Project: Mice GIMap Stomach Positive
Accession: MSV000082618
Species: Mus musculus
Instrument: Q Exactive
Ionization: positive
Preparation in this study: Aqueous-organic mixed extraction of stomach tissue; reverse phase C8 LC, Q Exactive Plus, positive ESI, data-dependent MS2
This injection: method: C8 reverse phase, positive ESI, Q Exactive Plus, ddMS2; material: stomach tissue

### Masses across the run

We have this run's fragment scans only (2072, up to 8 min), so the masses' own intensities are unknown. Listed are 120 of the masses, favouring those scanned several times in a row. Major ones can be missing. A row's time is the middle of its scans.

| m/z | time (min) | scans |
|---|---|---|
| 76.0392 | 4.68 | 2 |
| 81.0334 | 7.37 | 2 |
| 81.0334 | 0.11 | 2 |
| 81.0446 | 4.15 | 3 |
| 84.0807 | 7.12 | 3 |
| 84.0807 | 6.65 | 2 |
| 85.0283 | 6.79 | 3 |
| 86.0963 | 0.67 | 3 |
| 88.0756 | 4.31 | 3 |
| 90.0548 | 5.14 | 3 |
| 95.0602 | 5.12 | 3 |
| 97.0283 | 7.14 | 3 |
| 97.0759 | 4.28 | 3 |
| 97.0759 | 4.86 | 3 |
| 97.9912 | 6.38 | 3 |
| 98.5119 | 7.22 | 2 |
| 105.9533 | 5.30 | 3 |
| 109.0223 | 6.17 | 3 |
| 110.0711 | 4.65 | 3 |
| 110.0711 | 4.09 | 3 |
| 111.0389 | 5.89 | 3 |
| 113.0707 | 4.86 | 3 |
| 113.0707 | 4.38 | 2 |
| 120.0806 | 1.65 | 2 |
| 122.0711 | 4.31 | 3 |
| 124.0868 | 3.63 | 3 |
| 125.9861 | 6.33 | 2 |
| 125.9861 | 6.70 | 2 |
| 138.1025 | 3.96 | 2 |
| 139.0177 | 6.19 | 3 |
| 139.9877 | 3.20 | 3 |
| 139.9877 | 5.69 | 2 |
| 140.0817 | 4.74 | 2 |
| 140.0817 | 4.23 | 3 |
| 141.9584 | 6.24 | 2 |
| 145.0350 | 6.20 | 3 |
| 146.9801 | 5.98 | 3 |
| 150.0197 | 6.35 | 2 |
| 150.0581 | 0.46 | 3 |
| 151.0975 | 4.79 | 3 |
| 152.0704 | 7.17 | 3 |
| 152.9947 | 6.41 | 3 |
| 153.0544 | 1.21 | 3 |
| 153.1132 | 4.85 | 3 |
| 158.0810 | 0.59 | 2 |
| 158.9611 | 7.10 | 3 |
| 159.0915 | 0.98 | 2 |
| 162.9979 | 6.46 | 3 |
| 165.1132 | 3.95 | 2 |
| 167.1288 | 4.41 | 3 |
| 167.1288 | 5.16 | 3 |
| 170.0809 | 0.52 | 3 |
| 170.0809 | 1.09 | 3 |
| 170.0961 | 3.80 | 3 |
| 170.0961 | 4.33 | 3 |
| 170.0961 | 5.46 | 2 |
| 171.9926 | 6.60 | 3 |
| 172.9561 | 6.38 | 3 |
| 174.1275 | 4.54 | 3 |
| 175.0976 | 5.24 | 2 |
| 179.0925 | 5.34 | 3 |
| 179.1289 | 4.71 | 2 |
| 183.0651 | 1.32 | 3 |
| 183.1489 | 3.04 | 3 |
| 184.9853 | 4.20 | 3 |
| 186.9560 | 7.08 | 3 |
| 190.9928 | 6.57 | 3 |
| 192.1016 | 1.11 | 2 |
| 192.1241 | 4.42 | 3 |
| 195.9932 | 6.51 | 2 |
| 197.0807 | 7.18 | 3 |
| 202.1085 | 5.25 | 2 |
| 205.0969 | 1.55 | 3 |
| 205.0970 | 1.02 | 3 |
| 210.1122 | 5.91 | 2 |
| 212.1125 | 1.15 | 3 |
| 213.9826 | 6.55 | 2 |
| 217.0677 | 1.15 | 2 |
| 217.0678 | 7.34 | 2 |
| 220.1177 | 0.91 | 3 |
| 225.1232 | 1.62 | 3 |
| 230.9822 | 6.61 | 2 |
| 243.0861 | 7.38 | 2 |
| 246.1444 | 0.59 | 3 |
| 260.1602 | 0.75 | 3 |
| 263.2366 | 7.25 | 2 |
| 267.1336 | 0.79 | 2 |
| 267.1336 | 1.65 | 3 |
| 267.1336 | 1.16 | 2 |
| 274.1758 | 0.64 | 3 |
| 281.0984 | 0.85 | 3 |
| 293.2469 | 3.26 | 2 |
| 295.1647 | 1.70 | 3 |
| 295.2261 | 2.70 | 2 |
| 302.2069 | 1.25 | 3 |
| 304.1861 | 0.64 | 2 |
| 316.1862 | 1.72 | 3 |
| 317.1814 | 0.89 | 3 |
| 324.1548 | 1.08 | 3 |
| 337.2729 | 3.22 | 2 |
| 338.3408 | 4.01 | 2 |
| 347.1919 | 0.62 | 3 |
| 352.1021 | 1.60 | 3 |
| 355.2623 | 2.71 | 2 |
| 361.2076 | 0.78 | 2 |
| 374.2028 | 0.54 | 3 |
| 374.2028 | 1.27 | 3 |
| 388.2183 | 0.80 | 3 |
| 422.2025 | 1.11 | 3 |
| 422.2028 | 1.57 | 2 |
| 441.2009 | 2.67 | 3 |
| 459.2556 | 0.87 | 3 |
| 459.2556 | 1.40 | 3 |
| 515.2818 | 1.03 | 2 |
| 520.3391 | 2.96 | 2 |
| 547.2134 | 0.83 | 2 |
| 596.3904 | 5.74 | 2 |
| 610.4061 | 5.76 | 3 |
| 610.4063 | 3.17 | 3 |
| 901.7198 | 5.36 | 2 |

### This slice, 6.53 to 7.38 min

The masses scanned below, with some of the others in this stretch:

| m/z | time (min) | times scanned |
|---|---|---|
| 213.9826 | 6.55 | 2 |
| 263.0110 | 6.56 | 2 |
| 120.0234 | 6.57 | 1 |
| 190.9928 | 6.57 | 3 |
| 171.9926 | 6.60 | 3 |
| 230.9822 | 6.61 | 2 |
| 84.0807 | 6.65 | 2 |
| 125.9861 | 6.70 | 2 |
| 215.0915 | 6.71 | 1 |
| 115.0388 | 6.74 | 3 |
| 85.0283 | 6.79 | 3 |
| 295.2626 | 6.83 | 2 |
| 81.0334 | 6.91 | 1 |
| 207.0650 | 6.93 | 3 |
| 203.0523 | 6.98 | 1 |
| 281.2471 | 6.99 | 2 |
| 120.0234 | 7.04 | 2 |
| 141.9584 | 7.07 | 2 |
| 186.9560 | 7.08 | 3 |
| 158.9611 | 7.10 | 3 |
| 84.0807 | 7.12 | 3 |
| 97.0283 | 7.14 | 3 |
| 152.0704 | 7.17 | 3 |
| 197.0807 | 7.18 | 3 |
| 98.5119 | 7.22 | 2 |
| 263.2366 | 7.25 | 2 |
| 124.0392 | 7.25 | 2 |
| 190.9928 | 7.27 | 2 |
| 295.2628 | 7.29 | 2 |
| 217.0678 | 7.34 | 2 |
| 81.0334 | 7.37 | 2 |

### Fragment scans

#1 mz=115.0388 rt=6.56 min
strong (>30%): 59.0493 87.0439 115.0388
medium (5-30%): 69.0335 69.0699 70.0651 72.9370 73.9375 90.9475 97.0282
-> Ion C5H7O3+, likely [M+H]+ of C5H6O3; structure open. Confidence 0.90.
Annotated peaks: 115.0388 C5H7O3+ precursor; 97.0282 C5H5O2+ (loss of H2O); 87.0439 C4H7O2+ (loss of CO); 69.0335 C4H5O+ (loss of CH2O2); 59.0493 C3H7O+ (loss of C2O2)

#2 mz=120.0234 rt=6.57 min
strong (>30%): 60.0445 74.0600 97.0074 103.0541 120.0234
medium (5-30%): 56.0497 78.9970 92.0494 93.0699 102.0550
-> By mass alone: 60.0445 C2H6NO+.

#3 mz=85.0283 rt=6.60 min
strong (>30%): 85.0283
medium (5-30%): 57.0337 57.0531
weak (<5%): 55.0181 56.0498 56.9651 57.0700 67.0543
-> Ion formula C4H5O2+; adduct and structure open. Possibly formed in the source. Confidence 0.97.
Annotated peaks: 85.0283 C4H5O2+ precursor; 57.0337 C3H5O+ (loss of CO); 55.0181 C3H3O+ (loss of CH2O)

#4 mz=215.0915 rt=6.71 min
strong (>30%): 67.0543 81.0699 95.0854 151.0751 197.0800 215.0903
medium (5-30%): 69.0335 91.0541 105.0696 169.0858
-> Formula C10H14O5 ([M+H]+), rings plus double bonds: 4. No structure assigned.
Annotated peaks: 215.0903 C10H15O5+ precursor; 197.0800 C10H13O4+ (loss of H2O); 169.0858 C9H13O3+ (loss of CH2O2); 151.0751 C9H11O2+ (loss of CH2O2 + H2O); 105.0696 C8H9+; 95.0854 C7H11+; 91.0541 C7H7+; 81.0699 C6H9+; 69.0335 C4H5O+; 67.0543 C5H7+

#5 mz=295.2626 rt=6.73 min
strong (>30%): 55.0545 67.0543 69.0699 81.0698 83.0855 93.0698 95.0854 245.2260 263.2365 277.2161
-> Ion formula C19H35O2+; adduct and structure open. Confidence 1.00. Class: Fatty Acyls.
Annotated peaks: 263.2365 C18H31O+ (loss of CH4O); 245.2260 C18H29+; 95.0854 C7H11+; 93.0698 C7H9+; 83.0855 C6H11+; 81.0698 C6H9+; 69.0699 C5H9+; 67.0543 C5H7+; 55.0545 C4H7+

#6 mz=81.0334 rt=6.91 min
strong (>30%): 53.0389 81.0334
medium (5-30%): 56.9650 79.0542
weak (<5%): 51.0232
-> Ion formula C5H5O+; adduct and structure open. Confidence 1.00.
Annotated peaks: 81.0334 C5H5O+ precursor; 53.0389 C4H5+ (loss of CO); 51.0232 C4H3+ (loss of CH2O)

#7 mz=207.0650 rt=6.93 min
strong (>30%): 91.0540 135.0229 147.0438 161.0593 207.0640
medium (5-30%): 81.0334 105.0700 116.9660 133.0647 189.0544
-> Ion formula C11H11O4+; adduct and structure open. Confidence 0.99.
Annotated peaks: 207.0640 C11H11O4+ precursor; 189.0544 C11H9O3+ (loss of H2O); 161.0593 C10H9O2+ (loss of CH2O2); 147.0438 C9H7O2+ (loss of C2H4O2); 133.0647 C9H9O+ (loss of C2H2O3); 105.0700 C8H9+; 91.0540 C7H7+; 81.0334 C5H5O+

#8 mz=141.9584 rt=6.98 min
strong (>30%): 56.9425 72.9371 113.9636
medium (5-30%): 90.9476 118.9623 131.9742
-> Reads as inorganic or metal-containing ion. Confidence 0.80.

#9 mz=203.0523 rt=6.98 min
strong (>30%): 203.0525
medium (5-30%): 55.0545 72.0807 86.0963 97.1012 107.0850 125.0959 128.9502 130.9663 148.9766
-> No annotation.

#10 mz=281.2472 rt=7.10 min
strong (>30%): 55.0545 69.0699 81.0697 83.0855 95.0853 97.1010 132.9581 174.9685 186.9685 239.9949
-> Ion formula probably C18H33O2+. Confidence 0.76.
Annotated peaks: 97.1010 C7H13+; 95.0853 C7H11+; 83.0855 C6H11+; 81.0697 C6H9+; 69.0699 C5H9+; 55.0545 C4H7+
Possible structures for C18H32O2 [M+H]+ (probability): 2-tridecyl-2,3-dihydropyran-6-one, CCCCCCCCCCCCCC1CC=CC(=O)O1, p=0.11; none of these, p=0.89

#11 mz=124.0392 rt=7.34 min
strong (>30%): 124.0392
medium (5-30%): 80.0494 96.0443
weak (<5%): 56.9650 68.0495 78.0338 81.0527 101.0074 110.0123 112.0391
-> C6H5NO2, [M+H]+: nicotinic acid or an isomer (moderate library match). O=C(O)c1cccnc1 The spectrum does not separate it from Isonicotinic acid (O=C(O)c1ccncc1). (Pyridines and derivatives).
Annotated peaks: 124.0392 C6H6NO2+ precursor; 96.0443 C5H6NO+ (loss of CO); 80.0494 C5H6N+ (loss of CO2); 78.0338 C5H4N+ (loss of CH2O2); 68.0495 C4H6N+ (loss of C2O2)

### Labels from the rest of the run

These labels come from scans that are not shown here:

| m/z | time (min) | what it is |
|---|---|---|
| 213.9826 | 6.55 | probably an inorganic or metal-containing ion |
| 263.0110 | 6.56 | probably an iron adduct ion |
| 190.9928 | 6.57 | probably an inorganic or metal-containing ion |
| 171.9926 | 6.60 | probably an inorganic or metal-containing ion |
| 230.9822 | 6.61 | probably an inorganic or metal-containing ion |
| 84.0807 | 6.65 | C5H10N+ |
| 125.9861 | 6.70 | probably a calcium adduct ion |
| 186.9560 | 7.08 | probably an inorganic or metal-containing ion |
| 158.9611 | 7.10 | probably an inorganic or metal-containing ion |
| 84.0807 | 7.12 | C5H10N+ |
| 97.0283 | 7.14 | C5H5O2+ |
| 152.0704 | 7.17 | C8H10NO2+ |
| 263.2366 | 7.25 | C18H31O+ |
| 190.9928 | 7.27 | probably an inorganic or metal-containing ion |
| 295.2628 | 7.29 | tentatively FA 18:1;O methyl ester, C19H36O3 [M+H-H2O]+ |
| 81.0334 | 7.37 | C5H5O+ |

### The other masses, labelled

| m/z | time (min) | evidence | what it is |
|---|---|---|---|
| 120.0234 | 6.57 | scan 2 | no label |
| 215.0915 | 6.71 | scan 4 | probably C10H14O5 [M+H]+ |
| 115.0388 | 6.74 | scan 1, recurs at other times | probably C5H6O3 [M+H]+ (perhaps background, or a peak's tail) |
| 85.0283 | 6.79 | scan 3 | C4H5O2+ |
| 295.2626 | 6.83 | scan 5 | C19H35O2+ |
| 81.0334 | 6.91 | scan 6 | C5H5O+ |
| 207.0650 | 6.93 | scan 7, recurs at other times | C11H11O4+ (perhaps background, or a peak's tail) |
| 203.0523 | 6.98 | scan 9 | no label |
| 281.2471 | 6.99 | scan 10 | tentatively C18H33O2+ |
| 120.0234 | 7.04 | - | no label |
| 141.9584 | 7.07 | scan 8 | probably an inorganic or metal-containing ion |
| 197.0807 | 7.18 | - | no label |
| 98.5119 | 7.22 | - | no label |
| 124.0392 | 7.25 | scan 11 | tentatively nicotinic acid or an isomer, C6H5NO2 [M+H]+ |
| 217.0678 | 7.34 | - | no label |